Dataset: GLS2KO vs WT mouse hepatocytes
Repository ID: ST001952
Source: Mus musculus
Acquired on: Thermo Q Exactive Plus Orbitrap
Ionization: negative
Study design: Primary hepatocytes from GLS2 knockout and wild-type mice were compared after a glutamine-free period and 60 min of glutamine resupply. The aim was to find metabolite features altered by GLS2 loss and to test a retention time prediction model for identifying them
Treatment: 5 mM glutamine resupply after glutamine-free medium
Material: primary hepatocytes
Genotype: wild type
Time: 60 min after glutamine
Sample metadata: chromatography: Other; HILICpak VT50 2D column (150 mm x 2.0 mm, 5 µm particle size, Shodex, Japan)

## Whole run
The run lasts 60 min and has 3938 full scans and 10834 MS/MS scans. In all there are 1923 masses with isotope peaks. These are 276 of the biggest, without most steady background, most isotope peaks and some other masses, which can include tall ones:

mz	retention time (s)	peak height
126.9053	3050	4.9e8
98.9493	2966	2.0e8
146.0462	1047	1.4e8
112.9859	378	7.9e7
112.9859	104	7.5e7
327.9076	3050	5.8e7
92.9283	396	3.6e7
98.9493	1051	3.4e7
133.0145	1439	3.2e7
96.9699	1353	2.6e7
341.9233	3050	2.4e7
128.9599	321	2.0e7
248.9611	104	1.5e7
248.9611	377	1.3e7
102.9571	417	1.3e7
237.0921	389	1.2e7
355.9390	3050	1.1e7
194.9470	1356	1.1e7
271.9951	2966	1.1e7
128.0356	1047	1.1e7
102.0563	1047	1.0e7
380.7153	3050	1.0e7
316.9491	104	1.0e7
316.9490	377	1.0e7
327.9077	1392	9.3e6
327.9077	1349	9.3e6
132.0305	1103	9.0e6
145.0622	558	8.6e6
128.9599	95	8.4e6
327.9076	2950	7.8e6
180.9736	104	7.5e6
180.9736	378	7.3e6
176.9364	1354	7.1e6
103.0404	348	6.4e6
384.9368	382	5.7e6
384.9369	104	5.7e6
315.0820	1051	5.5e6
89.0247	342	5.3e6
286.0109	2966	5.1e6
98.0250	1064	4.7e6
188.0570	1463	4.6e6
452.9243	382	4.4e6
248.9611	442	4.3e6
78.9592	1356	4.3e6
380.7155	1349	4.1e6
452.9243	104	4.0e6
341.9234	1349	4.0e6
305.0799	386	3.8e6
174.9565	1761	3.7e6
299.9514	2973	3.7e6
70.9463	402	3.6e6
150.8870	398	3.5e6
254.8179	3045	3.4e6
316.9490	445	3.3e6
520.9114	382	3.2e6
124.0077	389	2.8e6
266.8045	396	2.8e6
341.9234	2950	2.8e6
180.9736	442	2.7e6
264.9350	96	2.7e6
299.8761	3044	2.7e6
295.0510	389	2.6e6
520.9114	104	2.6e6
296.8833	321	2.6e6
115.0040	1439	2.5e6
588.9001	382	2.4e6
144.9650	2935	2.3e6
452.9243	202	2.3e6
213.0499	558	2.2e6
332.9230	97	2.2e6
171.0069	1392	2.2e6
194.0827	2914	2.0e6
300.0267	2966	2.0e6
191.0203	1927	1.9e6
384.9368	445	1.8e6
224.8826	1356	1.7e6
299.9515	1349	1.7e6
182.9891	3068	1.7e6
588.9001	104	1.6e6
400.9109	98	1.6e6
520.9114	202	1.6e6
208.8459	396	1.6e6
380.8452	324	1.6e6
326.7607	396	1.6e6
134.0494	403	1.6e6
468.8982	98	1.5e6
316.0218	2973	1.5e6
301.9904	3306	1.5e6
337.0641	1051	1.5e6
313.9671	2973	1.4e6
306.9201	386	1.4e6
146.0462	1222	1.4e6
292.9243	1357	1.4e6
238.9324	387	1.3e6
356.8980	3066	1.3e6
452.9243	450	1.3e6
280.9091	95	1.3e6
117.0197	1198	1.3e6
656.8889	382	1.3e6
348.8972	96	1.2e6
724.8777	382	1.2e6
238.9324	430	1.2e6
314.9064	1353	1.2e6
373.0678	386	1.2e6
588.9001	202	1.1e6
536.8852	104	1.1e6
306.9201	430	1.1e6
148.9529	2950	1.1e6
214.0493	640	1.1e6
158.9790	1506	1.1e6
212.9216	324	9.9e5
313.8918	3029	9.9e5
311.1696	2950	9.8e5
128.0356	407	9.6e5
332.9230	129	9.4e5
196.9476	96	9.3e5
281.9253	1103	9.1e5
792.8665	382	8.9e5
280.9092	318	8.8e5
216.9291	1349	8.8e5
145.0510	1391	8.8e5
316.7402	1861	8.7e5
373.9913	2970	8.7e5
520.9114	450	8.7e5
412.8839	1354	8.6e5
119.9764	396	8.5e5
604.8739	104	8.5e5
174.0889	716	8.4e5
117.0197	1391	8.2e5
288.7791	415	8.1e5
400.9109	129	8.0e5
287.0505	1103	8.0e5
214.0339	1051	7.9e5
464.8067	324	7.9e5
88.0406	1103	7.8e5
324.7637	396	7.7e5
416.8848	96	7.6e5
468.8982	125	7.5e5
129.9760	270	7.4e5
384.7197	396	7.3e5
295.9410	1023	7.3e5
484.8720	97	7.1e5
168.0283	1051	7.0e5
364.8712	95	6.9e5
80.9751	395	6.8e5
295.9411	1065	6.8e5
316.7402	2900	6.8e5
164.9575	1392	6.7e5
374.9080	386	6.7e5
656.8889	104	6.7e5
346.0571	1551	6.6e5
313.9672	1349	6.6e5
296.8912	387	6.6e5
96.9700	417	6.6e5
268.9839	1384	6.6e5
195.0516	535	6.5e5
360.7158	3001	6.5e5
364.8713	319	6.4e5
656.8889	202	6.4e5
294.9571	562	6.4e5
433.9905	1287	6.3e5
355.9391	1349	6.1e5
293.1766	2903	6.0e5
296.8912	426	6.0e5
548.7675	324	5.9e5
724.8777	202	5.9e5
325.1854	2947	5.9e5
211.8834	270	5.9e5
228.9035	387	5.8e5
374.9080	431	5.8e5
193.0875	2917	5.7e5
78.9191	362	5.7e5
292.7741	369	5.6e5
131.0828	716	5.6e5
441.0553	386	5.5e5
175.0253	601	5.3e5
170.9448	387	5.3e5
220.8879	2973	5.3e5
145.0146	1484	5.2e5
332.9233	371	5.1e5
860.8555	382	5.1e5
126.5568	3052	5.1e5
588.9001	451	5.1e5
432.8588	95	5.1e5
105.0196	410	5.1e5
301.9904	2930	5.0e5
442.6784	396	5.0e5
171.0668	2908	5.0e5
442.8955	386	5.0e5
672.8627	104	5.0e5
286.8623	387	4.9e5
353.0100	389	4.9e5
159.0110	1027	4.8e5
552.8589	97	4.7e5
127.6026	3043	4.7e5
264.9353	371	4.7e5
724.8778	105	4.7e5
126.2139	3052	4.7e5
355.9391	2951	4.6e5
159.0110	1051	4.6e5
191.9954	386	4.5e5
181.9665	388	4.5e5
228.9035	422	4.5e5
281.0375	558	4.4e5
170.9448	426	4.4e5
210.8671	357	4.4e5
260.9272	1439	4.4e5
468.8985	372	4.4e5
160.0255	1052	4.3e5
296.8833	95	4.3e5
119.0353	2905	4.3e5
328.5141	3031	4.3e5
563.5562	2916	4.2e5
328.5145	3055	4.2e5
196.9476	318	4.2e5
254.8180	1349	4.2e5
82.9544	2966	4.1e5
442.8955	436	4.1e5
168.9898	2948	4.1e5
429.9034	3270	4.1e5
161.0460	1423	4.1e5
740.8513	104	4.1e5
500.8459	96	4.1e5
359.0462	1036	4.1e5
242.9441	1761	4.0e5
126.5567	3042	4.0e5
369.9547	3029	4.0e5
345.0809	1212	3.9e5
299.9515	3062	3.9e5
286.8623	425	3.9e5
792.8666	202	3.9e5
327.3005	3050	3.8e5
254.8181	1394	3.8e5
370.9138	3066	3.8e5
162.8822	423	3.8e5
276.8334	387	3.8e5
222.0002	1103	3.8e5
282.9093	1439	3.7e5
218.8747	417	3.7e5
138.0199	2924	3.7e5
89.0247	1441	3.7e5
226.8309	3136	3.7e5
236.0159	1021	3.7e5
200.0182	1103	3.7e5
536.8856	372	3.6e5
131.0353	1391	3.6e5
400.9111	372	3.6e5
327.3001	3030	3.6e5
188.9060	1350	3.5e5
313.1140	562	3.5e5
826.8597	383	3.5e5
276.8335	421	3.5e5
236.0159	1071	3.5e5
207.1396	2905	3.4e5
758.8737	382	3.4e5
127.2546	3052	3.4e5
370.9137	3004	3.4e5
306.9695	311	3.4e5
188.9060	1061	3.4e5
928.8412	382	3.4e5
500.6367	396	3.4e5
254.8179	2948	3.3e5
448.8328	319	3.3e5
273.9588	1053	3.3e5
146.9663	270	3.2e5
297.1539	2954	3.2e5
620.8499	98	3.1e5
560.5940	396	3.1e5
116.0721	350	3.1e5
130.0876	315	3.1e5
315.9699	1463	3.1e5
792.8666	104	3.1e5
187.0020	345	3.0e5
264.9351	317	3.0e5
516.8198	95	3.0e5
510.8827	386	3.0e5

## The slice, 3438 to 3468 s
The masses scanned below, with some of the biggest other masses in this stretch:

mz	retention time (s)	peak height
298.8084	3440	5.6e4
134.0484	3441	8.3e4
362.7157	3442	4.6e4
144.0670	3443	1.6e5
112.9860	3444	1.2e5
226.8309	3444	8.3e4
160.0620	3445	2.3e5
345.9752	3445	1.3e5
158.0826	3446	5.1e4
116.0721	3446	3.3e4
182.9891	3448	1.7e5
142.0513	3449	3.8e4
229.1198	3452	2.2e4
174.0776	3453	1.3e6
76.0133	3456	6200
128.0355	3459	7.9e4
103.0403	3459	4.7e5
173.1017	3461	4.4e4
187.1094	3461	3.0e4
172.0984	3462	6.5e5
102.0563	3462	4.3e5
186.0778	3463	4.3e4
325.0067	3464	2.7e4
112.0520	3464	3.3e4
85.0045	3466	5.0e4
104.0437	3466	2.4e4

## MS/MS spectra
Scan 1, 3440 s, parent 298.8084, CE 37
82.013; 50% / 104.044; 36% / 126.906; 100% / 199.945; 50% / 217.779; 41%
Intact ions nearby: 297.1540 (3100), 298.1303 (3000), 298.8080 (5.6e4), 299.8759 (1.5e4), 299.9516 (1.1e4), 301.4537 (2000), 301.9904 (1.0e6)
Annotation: Likely inorganic or metal-containing ion. Estimated probability 0.65.

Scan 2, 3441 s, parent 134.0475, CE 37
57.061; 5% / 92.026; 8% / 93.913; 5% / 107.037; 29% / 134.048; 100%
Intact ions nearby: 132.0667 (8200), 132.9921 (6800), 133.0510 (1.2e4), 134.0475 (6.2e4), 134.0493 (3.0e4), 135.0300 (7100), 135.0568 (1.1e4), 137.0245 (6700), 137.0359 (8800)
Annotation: Ion formula C5H4N5-; adduct and structure open. Estimated probability 1.00.
Peak formulas, by exact mass: m/z 92.026 C4H2N3- | m/z 107.037 C4H3N4- | m/z 134.048 precursor

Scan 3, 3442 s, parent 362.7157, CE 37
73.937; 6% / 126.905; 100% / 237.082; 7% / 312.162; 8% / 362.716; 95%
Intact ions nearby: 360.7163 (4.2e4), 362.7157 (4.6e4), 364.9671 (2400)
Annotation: Likely inorganic or metal-containing ion. Estimated probability 0.65.

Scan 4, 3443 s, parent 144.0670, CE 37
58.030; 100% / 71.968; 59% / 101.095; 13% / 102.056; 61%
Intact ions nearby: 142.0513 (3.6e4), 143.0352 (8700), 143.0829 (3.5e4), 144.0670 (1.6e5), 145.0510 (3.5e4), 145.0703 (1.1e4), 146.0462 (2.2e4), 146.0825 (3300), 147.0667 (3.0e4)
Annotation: Tentatively 4-acetamidobutanoate, CC(=O)NCCCC(=O)O or a related isomer (C6H11NO3, [M-H]-). Estimated probability 0.53. Class: Carboxylic acids and derivatives.
Structure candidates for C6H11NO3 [M-H]-, most likely first: 49% 4-acetamidobutanoate, CC(=O)NCCCC(=O)O | 9% 2-acetamidobutanoic acid, CCC(NC(C)=O)C(=O)O | 42% not listed
Peak formulas, by exact mass: m/z 58.030 C2H4NO- | m/z 102.056 C4H8NO2-

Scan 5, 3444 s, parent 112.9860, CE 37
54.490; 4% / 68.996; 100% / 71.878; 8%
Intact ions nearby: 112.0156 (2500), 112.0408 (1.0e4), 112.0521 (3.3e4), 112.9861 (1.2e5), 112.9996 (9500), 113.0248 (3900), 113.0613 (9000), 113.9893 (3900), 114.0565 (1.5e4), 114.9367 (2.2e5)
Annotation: C2F3O2-; most likely C2HF3O2 as [M-H]-. No structure assigned. Estimated probability 1.00.
Structure candidates for C2HF3O2 [M-H]-, most likely first: 47% Trifluoroacetic acid, O=C(O)C(F)(F)F | 53% not listed
Peak formulas, by exact mass: m/z 68.996 CF3-

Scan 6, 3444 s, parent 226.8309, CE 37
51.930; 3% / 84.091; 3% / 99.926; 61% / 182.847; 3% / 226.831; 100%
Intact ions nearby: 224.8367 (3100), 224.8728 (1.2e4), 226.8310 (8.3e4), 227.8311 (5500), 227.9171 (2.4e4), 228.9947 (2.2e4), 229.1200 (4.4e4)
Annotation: Likely inorganic or metal-containing ion. Estimated probability 0.65.

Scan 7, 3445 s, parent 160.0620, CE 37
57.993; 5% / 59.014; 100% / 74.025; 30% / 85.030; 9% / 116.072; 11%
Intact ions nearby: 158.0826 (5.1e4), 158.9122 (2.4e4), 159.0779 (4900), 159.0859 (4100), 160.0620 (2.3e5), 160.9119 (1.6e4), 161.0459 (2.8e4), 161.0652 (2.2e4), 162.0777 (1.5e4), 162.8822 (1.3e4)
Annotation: C6H10NO4-; most likely C6H11NO4 as [M-H]-. No structure assigned. Estimated probability 0.98.
Structure candidates for C6H11NO4 [M-H]-, most likely first: 26% 4-[acetyl(hydroxy)amino]butanoic acid, CC(=O)N(O)CCCC(=O)O | 74% not listed
Peak formulas, by exact mass: m/z 57.993 CNO2- | m/z 59.014 C2H3O2- | m/z 74.025 C2H4NO2- | m/z 85.030 C4H5O2- | m/z 116.072 C5H10NO2-

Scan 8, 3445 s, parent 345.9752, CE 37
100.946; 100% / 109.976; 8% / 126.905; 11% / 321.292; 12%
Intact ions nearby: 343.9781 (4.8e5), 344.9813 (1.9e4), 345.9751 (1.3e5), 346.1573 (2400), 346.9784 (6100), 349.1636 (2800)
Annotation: Likely inorganic or metal-containing ion. Estimated probability 0.65.

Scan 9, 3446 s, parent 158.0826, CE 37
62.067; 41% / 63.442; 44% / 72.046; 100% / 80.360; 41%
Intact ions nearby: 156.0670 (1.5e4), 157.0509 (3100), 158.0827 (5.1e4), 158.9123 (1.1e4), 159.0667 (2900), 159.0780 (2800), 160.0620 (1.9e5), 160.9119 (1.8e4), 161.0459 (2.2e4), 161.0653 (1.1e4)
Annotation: Ion formula C7H12NO3-; adduct and structure open. A better scan would help confirm this. Much of the strong signal is not assigned to this ion.

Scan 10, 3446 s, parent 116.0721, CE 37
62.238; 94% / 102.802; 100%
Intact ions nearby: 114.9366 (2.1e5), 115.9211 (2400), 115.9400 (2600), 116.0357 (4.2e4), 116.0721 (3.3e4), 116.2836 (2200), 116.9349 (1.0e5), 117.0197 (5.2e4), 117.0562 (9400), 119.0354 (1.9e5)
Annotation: Ion formula probably C5H10NO2-. Possibly formed in the source. Much of the strong signal is not assigned to this ion. The spectrum may be mixed.

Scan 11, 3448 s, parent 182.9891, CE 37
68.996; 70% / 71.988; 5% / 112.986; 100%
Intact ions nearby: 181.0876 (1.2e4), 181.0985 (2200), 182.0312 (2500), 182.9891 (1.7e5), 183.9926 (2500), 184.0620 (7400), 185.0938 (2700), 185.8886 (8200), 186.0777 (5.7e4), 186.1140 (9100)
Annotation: Ion formula C3HF6O2-; adduct and structure open. Estimated probability 0.97.
Peak formulas, by exact mass: m/z 68.996 CF3- | m/z 112.986 C2F3O2-

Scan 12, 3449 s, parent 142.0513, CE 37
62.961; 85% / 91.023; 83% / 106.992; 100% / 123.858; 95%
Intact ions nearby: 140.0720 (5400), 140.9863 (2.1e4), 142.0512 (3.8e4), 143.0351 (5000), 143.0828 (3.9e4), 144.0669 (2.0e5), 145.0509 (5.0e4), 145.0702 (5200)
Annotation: Ion formula probably C6H8NO3-. Much of the strong signal is not assigned to this ion.

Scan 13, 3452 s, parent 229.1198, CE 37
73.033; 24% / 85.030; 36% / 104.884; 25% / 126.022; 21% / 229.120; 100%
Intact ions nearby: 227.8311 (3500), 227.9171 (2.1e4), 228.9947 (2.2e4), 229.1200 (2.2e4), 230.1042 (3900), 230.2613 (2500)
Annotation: C10H17N2O4-; most likely C10H18N2O4 as [M-H]-. No structure assigned.

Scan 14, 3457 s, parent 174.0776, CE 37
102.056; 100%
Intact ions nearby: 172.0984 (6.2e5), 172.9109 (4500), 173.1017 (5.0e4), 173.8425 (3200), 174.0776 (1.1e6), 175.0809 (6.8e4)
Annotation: C7H12NO4-; most likely C7H13NO4 as [M-H]-. No structure assigned. Estimated probability 0.98.
Peak formulas, by exact mass: m/z 102.056 C4H8NO2-

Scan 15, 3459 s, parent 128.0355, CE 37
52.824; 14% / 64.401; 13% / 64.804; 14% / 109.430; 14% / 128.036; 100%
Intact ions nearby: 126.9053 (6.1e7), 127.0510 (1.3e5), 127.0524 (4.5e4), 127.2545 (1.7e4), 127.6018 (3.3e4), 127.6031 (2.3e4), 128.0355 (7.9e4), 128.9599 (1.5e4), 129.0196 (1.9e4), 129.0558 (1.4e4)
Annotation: Ion formula probably C5H6NO3-. This ion alone may not settle the call. The spectrum may be mixed.

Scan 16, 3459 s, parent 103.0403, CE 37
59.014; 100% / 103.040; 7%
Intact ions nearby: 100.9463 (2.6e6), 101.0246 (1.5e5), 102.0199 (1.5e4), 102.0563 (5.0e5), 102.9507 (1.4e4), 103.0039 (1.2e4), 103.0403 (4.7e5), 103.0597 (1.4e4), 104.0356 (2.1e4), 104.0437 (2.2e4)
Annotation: Ion formula C4H7O3-; adduct and structure open. A better scan would help confirm this. Estimated probability 0.98.
Peak formulas, by exact mass: m/z 59.014 C2H3O2- | m/z 103.040 precursor

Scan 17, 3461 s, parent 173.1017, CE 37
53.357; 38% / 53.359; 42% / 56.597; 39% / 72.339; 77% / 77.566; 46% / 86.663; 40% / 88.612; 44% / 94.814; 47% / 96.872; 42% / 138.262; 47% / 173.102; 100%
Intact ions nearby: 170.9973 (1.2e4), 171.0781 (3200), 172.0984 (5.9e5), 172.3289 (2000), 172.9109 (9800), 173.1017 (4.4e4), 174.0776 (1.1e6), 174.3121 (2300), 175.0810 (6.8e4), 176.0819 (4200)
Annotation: Ion formula C8H14NO3-; adduct and structure open. What was isolated is the M+1 isotope of that ion.

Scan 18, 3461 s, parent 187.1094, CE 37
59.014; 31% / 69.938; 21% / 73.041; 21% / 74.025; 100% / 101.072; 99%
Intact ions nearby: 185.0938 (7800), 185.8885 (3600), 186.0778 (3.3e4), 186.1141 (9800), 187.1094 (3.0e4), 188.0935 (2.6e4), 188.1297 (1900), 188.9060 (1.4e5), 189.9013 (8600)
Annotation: C8H15N2O3-; most likely C8H16N2O3 as [M-H]-. No structure assigned. Estimated probability 0.97.
Peak formulas, by exact mass: m/z 59.014 C2H3O2- | m/z 73.041 C2H5N2O- | m/z 74.025 C2H4NO2- | m/z 101.072 C4H9N2O-

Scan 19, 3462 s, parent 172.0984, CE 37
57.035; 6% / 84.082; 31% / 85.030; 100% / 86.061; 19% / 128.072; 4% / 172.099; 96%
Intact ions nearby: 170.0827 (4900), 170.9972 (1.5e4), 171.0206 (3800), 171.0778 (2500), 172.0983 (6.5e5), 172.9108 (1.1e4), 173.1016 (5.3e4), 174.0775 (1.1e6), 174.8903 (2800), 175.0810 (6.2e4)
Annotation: C8H14NO3-; most likely C8H15NO3 as [M-H]-. No structure assigned. Estimated probability 0.99.
Structure candidates for C8H15NO3 [M-H]-, most likely first: 33% CC(C)(C(=O)O)N1CCOCC1 | 67% not listed
Peak formulas, by exact mass: m/z 57.035 C3H5O- | m/z 84.082 C5H10N- | m/z 85.030 C4H5O2- | m/z 86.061 C4H8NO- | m/z 128.072 C6H10NO2- | m/z 172.099 precursor

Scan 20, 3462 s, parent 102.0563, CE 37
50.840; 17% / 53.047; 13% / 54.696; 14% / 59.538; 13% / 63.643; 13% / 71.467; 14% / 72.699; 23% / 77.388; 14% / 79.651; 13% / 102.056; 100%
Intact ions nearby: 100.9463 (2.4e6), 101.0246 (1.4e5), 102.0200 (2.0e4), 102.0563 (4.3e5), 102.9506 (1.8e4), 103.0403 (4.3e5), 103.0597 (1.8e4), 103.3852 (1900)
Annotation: Ion formula probably C4H8NO2-. Possibly formed in the source. Much of the strong signal is not assigned to this ion.

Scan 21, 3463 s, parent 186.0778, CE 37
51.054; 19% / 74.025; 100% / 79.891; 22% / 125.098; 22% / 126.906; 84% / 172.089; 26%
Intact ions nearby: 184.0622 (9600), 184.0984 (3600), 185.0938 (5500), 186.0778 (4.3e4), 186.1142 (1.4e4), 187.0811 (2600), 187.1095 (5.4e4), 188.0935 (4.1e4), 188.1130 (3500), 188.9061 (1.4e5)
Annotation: Ion formula probably C8H12NO4-. Much of the strong signal is not assigned to this ion.

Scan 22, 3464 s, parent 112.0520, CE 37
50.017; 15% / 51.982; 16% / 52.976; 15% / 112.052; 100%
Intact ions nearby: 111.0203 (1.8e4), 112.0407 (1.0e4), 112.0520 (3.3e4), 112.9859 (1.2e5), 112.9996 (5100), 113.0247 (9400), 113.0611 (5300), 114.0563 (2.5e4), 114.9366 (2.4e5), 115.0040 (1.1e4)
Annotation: C4H6N3O-; most likely C4H7N3O as [M-H]-. No structure assigned.

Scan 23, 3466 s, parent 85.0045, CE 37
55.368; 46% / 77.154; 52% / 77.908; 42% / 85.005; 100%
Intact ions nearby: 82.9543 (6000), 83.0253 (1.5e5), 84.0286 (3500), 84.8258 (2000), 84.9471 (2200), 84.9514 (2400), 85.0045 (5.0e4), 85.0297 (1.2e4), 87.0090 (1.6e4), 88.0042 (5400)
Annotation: Ion formula C2HN2O2-; adduct and structure open. A better scan would help confirm this. Much of the strong signal is not assigned to this ion.

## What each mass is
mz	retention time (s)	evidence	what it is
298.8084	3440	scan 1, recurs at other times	probably an inorganic or metal-containing ion (perhaps background, or a peak's tail)
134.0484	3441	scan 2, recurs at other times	C5H4N5- (perhaps background, or a peak's tail)
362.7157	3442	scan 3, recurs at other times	probably an inorganic or metal-containing ion (perhaps background, or a peak's tail)
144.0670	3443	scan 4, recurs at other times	tentatively 4-acetamidobutanoate or an isomer, C6H11NO3 [M-H]- (perhaps background, or a peak's tail)
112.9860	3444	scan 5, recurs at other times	probably C2HF3O2 [M-H]- (perhaps background, or a peak's tail)
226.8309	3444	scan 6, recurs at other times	probably an inorganic or metal-containing ion (perhaps background, or a peak's tail)
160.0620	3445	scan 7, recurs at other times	probably C6H11NO4 [M-H]- (perhaps background, or a peak's tail)
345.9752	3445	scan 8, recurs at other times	probably an inorganic or metal-containing ion (perhaps background, or a peak's tail)
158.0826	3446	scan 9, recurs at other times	probably C7H12NO3- (the spectrum may be mixed) (perhaps background, or a peak's tail)
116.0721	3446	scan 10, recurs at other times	tentatively C5H10NO2- (the spectrum may be mixed) (perhaps background, or a peak's tail)
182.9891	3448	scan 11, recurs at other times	C3HF6O2- (perhaps background, or a peak's tail)
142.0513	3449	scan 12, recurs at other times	tentatively C6H8NO3- (the spectrum may be mixed) (perhaps background, or a peak's tail)
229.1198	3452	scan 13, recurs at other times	probably C10H18N2O4 [M-H]- (perhaps background, or a peak's tail)
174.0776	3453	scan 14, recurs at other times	probably C7H13NO4 [M-H]- (perhaps background, or a peak's tail)
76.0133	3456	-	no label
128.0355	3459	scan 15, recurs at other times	tentatively C5H6NO3- (the spectrum may be mixed) (perhaps background, or a peak's tail)
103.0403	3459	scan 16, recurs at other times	probably C4H7O3- (perhaps background, or a peak's tail)
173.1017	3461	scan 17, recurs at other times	perhaps an isotope peak of C8H14NO3- (perhaps background, or a peak's tail)
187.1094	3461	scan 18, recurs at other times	probably C8H16N2O3 [M-H]- (perhaps background, or a peak's tail)
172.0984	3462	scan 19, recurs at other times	probably C8H15NO3 [M-H]- (perhaps background, or a peak's tail)
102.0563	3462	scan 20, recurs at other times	tentatively C4H8NO2- (the spectrum may be mixed) (perhaps background, or a peak's tail)
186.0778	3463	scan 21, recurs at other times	tentatively C8H12NO4- (the spectrum may be mixed) (perhaps background, or a peak's tail)
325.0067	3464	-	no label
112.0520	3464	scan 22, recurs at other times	probably C4H7N3O [M-H]- (perhaps background, or a peak's tail)
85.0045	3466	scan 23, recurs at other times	probably C2HN2O2- (the spectrum may be mixed) (perhaps background, or a peak's tail)
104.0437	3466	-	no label